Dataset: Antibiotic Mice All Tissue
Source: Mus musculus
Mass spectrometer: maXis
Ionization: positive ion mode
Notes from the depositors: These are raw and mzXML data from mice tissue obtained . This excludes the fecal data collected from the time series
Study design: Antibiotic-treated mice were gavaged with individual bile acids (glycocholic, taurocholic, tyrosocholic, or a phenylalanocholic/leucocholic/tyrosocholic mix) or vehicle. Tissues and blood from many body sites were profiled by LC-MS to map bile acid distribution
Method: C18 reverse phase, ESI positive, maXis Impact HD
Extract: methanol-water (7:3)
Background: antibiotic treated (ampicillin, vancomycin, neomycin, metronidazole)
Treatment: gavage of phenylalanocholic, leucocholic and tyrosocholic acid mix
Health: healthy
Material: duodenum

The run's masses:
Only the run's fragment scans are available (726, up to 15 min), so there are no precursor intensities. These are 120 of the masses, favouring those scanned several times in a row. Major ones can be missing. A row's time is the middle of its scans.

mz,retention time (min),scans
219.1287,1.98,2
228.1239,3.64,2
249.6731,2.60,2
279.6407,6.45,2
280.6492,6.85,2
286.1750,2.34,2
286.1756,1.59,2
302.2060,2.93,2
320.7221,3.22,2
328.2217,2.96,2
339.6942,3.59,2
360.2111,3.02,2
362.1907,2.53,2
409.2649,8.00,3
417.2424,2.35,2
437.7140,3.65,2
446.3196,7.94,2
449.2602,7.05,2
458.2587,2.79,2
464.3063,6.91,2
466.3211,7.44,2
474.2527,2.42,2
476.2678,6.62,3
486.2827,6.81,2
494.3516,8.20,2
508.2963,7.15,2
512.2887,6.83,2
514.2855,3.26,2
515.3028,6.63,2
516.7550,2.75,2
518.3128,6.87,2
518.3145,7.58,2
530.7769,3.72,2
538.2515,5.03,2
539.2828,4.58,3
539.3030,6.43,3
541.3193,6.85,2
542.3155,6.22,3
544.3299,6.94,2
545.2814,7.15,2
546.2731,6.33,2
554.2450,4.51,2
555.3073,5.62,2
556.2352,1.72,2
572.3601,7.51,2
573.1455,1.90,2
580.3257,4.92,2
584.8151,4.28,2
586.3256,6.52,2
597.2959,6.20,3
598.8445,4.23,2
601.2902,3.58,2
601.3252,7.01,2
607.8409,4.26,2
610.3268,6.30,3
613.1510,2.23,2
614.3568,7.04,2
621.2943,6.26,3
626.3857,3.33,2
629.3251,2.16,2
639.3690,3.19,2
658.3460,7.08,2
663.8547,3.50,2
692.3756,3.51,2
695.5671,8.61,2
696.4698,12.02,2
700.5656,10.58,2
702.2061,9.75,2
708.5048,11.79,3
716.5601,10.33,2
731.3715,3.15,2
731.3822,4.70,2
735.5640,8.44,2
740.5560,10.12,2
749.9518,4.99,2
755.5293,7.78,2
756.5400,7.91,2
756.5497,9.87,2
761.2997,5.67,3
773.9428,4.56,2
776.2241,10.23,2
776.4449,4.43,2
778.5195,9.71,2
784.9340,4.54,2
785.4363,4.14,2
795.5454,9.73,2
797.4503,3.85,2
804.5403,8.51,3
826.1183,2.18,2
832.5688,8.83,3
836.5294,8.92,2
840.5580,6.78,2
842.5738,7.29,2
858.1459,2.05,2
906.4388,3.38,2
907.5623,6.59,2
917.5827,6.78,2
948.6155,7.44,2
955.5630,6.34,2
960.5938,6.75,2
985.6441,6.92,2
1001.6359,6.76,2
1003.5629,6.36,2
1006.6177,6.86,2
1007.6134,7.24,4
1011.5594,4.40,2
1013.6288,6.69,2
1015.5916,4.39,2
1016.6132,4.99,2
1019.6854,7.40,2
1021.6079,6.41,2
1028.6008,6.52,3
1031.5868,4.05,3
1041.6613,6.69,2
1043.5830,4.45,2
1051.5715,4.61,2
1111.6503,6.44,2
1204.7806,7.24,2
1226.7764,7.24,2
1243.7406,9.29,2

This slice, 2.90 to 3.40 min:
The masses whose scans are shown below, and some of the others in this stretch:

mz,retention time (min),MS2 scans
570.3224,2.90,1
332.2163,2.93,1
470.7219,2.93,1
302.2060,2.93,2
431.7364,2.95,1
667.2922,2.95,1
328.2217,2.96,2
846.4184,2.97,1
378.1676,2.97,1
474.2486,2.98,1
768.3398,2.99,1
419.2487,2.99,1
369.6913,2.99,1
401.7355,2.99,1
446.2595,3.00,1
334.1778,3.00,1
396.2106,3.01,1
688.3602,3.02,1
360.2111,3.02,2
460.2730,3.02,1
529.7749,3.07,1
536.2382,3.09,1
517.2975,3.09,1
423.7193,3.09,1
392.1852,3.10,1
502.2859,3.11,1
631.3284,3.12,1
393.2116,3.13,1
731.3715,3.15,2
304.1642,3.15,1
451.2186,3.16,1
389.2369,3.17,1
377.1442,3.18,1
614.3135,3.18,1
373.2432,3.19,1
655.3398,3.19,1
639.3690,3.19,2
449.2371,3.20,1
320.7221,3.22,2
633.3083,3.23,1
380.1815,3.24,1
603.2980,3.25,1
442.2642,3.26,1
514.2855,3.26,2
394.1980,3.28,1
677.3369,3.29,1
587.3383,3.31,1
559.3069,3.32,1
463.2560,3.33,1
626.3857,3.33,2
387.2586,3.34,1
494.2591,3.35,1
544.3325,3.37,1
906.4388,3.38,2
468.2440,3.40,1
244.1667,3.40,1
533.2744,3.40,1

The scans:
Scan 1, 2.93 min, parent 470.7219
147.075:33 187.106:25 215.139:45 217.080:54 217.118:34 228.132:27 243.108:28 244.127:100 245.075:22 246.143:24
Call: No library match. No formula scored well. By mass alone: 147.075 C5H11N2O3+.

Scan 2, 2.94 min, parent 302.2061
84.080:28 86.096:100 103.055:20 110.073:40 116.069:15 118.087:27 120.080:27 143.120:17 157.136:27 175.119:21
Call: Tentative composition C14H28N3O4+. A better scan would help confirm this. Confidence 0.83.
Fragment ions:
- m/z 84.080 C5H10N+
- m/z 86.096 C5H12N+
- m/z 103.055 C8H7+
- m/z 120.080 C8H10N+
Chance of each structure for C14H27N3O4 [M+H]+:
- Leu-Ala-Val, CC(C)CC(N)C(=O)NC(C)C(=O)NC(C(=O)O)C(C)C: 0.25
- Ile-Ala-Val, CCC(C)C(N)C(=O)NC(C)C(=O)NC(C(=O)O)C(C)C: 0.09
- Ala-Ile-Val, CCC(C)C(NC(=O)C(C)N)C(=O)NC(C(=O)O)C(C)C: 0.05
- Ala-Leu-Val, CC(C)CC(NC(=O)C(C)N)C(=O)NC(C(=O)O)C(C)C: 0.04
- not listed: 0.57

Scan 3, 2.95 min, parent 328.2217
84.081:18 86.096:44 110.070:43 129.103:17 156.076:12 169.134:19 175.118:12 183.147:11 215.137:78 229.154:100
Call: Tentative composition C16H30N3O4+. Confidence 0.80.
Fragment ions:
- m/z 84.081 C5H10N+
- m/z 86.096 C5H12N+
- m/z 110.070 C5H8N3+
- m/z 156.076 C6H10N3O2+
- m/z 169.134 C9H17N2O+
- m/z 215.137 C10H19N2O3+
- m/z 229.154 C11H21N2O3+ (C5H9NO lost)
Chance of each structure for C16H29N3O4 [M+H]+:
- Leu-Pro-Val, CC(C)CC(N)C(=O)N1CCCC1C(=O)NC(C(=O)O)C(C)C: 0.10
- Diprotin B, CC(C)CC(NC(=O)C1CCCN1C(=O)C(N)C(C)C)C(=O)O: 0.08
- CCC(C)C(NC(=O)C1CCCN1C(=O)C(N)C(C)C)C(=O)O: 0.04
- not listed: 0.78

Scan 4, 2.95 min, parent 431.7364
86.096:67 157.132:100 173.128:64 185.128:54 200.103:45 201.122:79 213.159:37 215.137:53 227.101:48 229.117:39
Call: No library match. No formula scored well. By mass alone: 86.096 C5H12N+.

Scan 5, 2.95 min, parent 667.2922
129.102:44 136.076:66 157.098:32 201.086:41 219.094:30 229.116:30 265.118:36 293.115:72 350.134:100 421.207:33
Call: Likely formula C29H42N6O12 ([M+H]+, ion C29H43N6O12+). A better scan would help confirm this. Confidence 0.87.
Fragment ions:
- m/z 129.102 C6H13N2O+
- m/z 136.076 C8H10NO+
- m/z 157.098 C7H13N2O2+
- m/z 201.086 C8H13N2O4+
- m/z 229.116 C8H15N5O3+•
- m/z 350.134 C16H20N3O6+
Chance of each structure for C29H42N6O12 [M+H]+:
- CC(NC(=O)C(CCC(=O)O)NC(=O)C(NC(=O)CNC(=O)C(CCC(=O)O)NC(=O)C(N)Cc1ccc(O)cc1)C(C)C)C(=O)O (in silico): 0.15
- not listed: 0.85

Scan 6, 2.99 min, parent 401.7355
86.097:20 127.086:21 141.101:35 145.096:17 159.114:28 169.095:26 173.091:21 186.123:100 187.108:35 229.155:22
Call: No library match. No formula scored well. By mass alone: 145.096 C6H13N2O2+, 86.097 C5H12N+.

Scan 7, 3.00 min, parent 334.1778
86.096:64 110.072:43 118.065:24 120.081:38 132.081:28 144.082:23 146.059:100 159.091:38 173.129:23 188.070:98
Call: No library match. No formula scored well. By mass alone: 159.091 C10H11N2+, 132.081 C9H10N+, 120.081 C8H10N+, 118.065 C8H8N+, 86.096 C5H12N+.

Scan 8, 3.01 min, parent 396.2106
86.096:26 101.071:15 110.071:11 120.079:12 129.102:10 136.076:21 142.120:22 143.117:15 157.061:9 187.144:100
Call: Likely formula C19H29N3O6 ([M+H]+, ion C19H30N3O6+). Confidence 0.93. Likely class: Polypeptides.
Fragment ions:
- m/z 86.096 C5H12N+
- m/z 101.071 C4H9N2O+
- m/z 110.071 C5H8N3+
- m/z 120.079 C8H10N+
- m/z 129.102 C6H13N2O+
- m/z 136.076 C8H10NO+
- m/z 143.117 C7H15N2O+
- m/z 157.061 C6H9N2O3+
- m/z 187.144 C9H19N2O2+
Chance of each structure for C19H29N3O6 [M+H]+:
- Thr-Ile-Tyr, CCC(C)C(NC(=O)C(N)C(C)O)C(=O)NC(Cc1ccc(O)cc1)C(=O)O: 0.08
- Thr-Leu-Tyr, CC(C)CC(NC(=O)C(N)C(C)O)C(=O)NC(Cc1ccc(O)cc1)C(=O)O: 0.07
- not listed: 0.85

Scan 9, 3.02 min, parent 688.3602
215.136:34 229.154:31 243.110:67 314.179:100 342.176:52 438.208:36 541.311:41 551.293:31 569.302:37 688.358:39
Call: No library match. No formula scored well.

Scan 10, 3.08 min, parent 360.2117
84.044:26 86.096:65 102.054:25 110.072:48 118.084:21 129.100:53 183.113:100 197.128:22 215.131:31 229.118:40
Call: Likely formula C16H29N3O6 ([M+H]+, ion C16H30N3O6+). A better scan would help confirm this. Confidence 0.82.
Fragment ions:
- m/z 84.044 C4H6NO+
- m/z 86.096 C5H12N+
- m/z 102.054 C4H8NO2+
- m/z 110.072 C5H8N3+
- m/z 183.113 C9H15N2O2+
- m/z 197.128 C10H17N2O2+
- m/z 215.131 C14H17NO+•
- m/z 229.118 C10H17N2O4+

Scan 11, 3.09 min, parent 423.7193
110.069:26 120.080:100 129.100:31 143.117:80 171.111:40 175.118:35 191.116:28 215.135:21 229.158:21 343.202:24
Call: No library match. No formula scored well. By mass alone: 120.080 C8H10N+.

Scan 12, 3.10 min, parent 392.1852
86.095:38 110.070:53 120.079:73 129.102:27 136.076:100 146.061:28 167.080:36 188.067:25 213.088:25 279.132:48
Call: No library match. No formula scored well. By mass alone: 136.076 C8H10NO+, 86.095 C5H12N+.

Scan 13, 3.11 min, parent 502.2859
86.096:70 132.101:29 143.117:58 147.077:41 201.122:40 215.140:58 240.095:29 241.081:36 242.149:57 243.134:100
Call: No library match. No formula scored well. By mass alone: 86.096 C5H12N+.

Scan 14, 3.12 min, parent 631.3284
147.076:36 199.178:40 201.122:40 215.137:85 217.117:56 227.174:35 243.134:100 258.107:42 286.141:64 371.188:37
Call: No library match. No formula scored well.

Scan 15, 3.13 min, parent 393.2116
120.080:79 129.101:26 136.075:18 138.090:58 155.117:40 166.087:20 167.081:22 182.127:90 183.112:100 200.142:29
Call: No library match. No formula scored well.

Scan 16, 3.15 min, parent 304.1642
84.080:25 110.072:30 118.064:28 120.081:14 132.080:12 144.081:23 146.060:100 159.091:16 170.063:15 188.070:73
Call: [M+H]+ of C16H21N3O3; a weak lead is Val-trp, CC(C)C(N)C(=O)NC(Cc1c[nH]c2ccccc12)C(=O)O or something close to it. Confidence 0.58. Likely class: Carboxylic acids and derivatives.
Fragment ions:
- m/z 84.080 C5H10N+
- m/z 110.072 C5H8N3+
- m/z 118.064 C8H8N+
- m/z 120.081 C8H10N+
- m/z 132.080 C9H10N+
- m/z 144.081 C10H10N+
- m/z 146.060 C9H8NO+
- m/z 159.091 C10H11N2+
- m/z 188.070 C11H10NO2+

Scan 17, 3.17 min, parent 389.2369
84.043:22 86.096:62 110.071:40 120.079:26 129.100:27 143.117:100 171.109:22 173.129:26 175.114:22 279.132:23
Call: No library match. No formula scored well. By mass alone: 86.096 C5H12N+.

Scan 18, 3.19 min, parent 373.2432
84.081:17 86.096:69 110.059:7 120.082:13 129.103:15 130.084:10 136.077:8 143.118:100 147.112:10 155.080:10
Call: Tentative composition C17H33N4O5+. Confidence 0.59.
Fragment ions:
- m/z 84.081 C5H10N+
- m/z 86.096 C5H12N+
- m/z 110.059 C6H8NO+
- m/z 120.082 C8H10N+
- m/z 129.103 C6H13N2O+
- m/z 136.077 C8H10NO+
- m/z 143.118 C7H15N2O+
- m/z 147.112 C6H15N2O2+
- m/z 155.080 C7H11N2O2+
Chance of each structure for C17H32N4O5 [M+H]+:
- CCC(C)C(NC(=O)CN)C(=O)NC(CC(C)C)C(=O)NC(C)C(=O)O: 0.08
- CCC(C)C(NC(=O)C(C)NC(=O)C(N)C(C)C)C(=O)NC(C)C(=O)O: 0.07
- CCC(C)C(NC(=O)CN)C(=O)NC(C(=O)NC(C)C(=O)O)C(C)CC (in silico): 0.04
- CCC(C)C(NC(=O)C(C)NC(=O)C(NC(=O)CN)C(C)CC)C(=O)O (in silico): 0.03
- not listed: 0.78

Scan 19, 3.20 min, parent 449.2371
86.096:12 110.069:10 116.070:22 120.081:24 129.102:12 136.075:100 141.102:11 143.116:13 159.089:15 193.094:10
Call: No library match. No formula scored well. By mass alone: 120.081 C8H10N+, 116.070 C5H10NO2+, 86.096 C5H12N+.

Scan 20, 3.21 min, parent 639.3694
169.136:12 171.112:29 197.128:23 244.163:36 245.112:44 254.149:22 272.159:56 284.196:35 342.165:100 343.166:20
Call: Likely formula C30H50N6O9 ([M+H]+, ion C30H51N6O9+). Confidence 0.89. Likely class: Polypeptides. A better scan would help confirm this.
Fragment ions:
- m/z 171.112 C8H15N2O2+
- m/z 197.128 C10H17N2O2+
- m/z 254.149 C12H20N3O3+
- m/z 272.159 C12H22N3O4+
- m/z 284.196 C14H26N3O3+
- m/z 342.165 C15H24N3O6+

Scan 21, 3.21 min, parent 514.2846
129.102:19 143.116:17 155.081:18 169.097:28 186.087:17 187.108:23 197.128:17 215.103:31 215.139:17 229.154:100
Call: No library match. No formula scored well.

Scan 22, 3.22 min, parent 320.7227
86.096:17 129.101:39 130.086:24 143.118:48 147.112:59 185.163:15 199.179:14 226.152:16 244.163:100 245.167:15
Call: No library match. No formula scored well. By mass alone: 86.096 C5H12N+.

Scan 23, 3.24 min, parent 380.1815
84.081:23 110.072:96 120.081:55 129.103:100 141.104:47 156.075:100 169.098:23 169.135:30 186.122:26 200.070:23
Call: Tentative composition C18H26N3O6+. A better scan would help confirm this. Confidence 0.78.
Fragment ions:
- m/z 84.081 C5H10N+
- m/z 120.081 C8H10N+
- m/z 129.103 C6H13N2O+
- m/z 156.075 C6H10N3O2+
- m/z 169.098 C8H13N2O2+
- m/z 186.122 C8H16N3O2+
- m/z 200.070 C12H10NO2+
Chance of each structure for C18H25N3O6 [M+H]+:
- Asp-Val-Phe, CC(C)C(NC(=O)C(N)CC(=O)O)C(=O)NC(Cc1ccccc1)C(=O)O: 0.15
- Val-Asp-Phe, CC(C)C(N)C(=O)NC(CC(=O)O)C(=O)NC(Cc1ccccc1)C(=O)O: 0.08
- Asp-Phe-Val, CC(C)C(NC(=O)C(Cc1ccccc1)NC(=O)C(N)CC(=O)O)C(=O)O: 0.05
- not listed: 0.72

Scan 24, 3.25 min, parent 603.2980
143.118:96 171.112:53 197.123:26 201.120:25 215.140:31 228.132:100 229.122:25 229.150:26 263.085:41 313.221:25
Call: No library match. No formula scored well.

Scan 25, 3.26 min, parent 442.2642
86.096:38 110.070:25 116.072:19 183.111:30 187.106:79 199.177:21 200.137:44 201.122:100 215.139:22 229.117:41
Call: Likely formula C20H35N5O6 ([M+H]+, ion C20H36N5O6+). A better scan would help confirm this. Confidence 0.83.
Fragment ions:
- m/z 86.096 C5H12N+
- m/z 110.070 C5H8N3+
- m/z 116.072 C5H10NO2+
- m/z 183.111 C7H13N5O+•
- m/z 201.122 C9H17N2O3+
- m/z 215.139 C10H19N2O3+
Chance of each structure for C20H35N5O6 [M+H]+:
- CCC(C)C(NC(=O)C1CCCN1C(=O)C(NC(=O)C(N)CC(N)=O)C(C)C)C(=O)O (in silico): 0.09
- CC(C)CC(NC(=O)C1CCCN1C(=O)C(NC(=O)C(N)CC(N)=O)C(C)C)C(=O)O (in silico): 0.06
- not listed: 0.85

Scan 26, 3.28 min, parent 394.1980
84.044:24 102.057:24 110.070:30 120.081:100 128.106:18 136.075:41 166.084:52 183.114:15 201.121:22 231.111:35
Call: Likely Glu-Val-Phe, CC(C)C(NC(=O)C(N)CCC(=O)O)C(=O)NC(Cc1ccccc1)C(=O)O or a close isomer (C19H27N3O6, [M+H]+). Confidence 0.76.
Fragment ions:
- m/z 84.044 C4H6NO+
- m/z 120.081 C8H10N+
- m/z 128.106 C7H14NO+
- m/z 136.075 C8H10NO+
- m/z 231.111 C13H15N2O2+
Chance of each structure for C19H27N3O6 [M+H]+:
- Glu-Val-Phe, CC(C)C(NC(=O)C(N)CCC(=O)O)C(=O)NC(Cc1ccccc1)C(=O)O: 0.24
- Val-Glu-Phe, CC(C)C(N)C(=O)NC(CCC(=O)O)C(=O)NC(Cc1ccccc1)C(=O)O: 0.03
- not listed: 0.73

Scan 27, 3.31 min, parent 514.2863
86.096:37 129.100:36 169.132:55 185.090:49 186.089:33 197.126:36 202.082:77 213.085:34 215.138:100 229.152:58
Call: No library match. No formula scored well. By mass alone: 86.096 C5H12N+.

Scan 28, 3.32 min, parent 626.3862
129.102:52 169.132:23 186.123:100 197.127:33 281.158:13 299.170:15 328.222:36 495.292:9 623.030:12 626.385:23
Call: Likely formula C29H51N7O8 ([M+H]+, ion C29H52N7O8+). Confidence 0.84.
Fragment ions:
- m/z 129.102 C6H13N2O+
- m/z 169.132 C9H17N2O+
- m/z 186.123 C8H16N3O2+
- m/z 197.127 C10H17N2O2+
- m/z 626.385 precursor

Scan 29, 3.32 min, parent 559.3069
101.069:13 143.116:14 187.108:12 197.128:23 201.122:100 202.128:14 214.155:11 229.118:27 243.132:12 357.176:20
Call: Tentative composition C24H43N6O9+. Confidence 0.65.
Fragment ions:
- m/z 187.108 C8H15N2O3+
- m/z 197.128 C10H17N2O2+
- m/z 201.122 C9H17N2O3+
- m/z 214.155 C10H20N3O2+
- m/z 357.176 C15H25N4O6+

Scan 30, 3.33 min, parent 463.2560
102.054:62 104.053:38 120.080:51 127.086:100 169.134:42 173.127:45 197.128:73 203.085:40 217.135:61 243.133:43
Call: Tentative composition C23H35N4O6+. A better scan would help confirm this. Confidence 0.53.
Fragment ions:
- m/z 102.054 C4H8NO2+
- m/z 120.080 C8H10N+
- m/z 127.086 C6H11N2O+
- m/z 169.134 C9H17N2O+
- m/z 173.127 C8H17N2O2+
- m/z 197.128 C10H17N2O2+
- m/z 203.085 C16H11+
- m/z 243.133 C11H19N2O4+

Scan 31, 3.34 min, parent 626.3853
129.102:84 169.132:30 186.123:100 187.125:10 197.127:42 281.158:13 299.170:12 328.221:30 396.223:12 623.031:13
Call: Likely formula C29H51N7O8 ([M+H]+, ion C29H52N7O8+). Confidence 0.84.
Fragment ions:
- m/z 129.102 C6H13N2O+
- m/z 169.132 C9H17N2O+
- m/z 186.123 C8H16N3O2+
- m/z 396.223 C18H30N5O5+

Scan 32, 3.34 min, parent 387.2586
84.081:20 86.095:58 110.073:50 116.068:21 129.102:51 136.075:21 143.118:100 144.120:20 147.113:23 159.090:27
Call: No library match. No formula scored well. By mass alone: 84.081 C5H10N+.

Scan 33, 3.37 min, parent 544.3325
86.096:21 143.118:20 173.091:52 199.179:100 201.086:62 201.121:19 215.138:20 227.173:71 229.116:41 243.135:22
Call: Tentative composition C25H46N5O8+. Confidence 0.65.
Fragment ions:
- m/z 86.096 C5H12N+
- m/z 143.118 C7H15N2O+
- m/z 173.091 C7H13N2O3+
- m/z 199.179 C11H23N2O+
- m/z 201.086 C8H13N2O4+
- m/z 215.138 C10H19N2O3+
- m/z 243.135 C14H17N3O+•

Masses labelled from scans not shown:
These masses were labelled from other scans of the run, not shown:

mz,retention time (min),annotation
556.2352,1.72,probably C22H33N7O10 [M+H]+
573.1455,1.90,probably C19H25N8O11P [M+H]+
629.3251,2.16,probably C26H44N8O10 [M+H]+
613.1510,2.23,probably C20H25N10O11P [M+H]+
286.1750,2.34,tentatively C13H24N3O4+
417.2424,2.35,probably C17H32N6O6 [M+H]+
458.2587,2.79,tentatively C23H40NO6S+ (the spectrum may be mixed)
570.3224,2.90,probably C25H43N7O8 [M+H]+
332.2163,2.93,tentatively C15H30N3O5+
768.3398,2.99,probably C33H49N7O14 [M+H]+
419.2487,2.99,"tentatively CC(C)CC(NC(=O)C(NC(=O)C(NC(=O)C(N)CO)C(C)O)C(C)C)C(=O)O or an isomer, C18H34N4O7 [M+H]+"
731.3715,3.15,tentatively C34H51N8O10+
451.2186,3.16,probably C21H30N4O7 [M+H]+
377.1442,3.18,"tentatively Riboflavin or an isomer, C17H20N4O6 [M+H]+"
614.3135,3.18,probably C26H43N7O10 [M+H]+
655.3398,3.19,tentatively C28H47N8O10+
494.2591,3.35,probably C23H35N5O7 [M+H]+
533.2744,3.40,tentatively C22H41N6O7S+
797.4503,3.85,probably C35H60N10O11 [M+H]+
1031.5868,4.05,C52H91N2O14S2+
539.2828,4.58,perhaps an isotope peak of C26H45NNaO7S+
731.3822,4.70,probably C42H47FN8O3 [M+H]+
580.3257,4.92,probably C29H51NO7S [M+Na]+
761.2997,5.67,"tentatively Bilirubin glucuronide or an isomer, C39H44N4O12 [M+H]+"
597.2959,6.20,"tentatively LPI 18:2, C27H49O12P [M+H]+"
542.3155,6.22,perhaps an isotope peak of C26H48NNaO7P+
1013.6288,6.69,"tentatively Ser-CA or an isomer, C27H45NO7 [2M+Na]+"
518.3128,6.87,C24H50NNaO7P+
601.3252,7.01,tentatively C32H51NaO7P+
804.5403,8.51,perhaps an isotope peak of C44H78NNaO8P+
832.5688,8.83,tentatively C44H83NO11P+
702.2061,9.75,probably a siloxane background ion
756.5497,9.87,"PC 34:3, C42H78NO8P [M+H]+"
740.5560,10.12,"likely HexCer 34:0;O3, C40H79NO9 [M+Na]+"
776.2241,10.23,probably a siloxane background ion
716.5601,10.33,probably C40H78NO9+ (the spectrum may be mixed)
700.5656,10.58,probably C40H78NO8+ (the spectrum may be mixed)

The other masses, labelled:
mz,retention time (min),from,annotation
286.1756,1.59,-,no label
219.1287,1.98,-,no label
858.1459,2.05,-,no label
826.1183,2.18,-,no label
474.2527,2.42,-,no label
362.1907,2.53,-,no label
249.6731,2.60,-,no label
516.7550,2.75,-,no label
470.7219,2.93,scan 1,no label
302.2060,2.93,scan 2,tentatively C14H28N3O4+
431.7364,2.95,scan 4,no label
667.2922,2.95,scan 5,probably C29H42N6O12 [M+H]+
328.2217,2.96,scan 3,tentatively C16H30N3O4+
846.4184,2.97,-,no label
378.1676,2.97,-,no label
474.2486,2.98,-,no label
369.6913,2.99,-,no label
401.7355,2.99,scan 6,no label
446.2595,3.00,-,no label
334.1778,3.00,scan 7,no label
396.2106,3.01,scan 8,probably C19H29N3O6 [M+H]+
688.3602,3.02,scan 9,no label
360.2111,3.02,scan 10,probably C16H29N3O6 [M+H]+
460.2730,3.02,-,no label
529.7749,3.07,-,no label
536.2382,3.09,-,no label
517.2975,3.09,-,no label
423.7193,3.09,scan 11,no label
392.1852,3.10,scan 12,no label
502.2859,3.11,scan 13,no label
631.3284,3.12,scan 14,no label
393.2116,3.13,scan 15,no label
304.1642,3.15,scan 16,"tentatively Val-trp or an isomer, C16H21N3O3 [M+H]+"
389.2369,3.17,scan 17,no label
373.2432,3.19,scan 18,tentatively C17H33N4O5+
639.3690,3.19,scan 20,probably C30H50N6O9 [M+H]+
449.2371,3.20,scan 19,no label
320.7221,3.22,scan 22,no label
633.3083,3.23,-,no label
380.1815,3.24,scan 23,tentatively C18H26N3O6+
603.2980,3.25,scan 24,no label
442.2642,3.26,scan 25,probably C20H35N5O6 [M+H]+
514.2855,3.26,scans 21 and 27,no label
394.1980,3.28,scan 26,"likely Glu-Val-Phe or an isomer, C19H27N3O6 [M+H]+"
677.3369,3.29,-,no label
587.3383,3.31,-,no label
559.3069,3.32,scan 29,tentatively C24H43N6O9+
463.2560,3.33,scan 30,tentatively C23H35N4O6+
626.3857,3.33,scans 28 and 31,probably C29H51N7O8 [M+H]+
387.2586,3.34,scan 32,no label
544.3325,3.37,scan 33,tentatively C25H46N5O8+
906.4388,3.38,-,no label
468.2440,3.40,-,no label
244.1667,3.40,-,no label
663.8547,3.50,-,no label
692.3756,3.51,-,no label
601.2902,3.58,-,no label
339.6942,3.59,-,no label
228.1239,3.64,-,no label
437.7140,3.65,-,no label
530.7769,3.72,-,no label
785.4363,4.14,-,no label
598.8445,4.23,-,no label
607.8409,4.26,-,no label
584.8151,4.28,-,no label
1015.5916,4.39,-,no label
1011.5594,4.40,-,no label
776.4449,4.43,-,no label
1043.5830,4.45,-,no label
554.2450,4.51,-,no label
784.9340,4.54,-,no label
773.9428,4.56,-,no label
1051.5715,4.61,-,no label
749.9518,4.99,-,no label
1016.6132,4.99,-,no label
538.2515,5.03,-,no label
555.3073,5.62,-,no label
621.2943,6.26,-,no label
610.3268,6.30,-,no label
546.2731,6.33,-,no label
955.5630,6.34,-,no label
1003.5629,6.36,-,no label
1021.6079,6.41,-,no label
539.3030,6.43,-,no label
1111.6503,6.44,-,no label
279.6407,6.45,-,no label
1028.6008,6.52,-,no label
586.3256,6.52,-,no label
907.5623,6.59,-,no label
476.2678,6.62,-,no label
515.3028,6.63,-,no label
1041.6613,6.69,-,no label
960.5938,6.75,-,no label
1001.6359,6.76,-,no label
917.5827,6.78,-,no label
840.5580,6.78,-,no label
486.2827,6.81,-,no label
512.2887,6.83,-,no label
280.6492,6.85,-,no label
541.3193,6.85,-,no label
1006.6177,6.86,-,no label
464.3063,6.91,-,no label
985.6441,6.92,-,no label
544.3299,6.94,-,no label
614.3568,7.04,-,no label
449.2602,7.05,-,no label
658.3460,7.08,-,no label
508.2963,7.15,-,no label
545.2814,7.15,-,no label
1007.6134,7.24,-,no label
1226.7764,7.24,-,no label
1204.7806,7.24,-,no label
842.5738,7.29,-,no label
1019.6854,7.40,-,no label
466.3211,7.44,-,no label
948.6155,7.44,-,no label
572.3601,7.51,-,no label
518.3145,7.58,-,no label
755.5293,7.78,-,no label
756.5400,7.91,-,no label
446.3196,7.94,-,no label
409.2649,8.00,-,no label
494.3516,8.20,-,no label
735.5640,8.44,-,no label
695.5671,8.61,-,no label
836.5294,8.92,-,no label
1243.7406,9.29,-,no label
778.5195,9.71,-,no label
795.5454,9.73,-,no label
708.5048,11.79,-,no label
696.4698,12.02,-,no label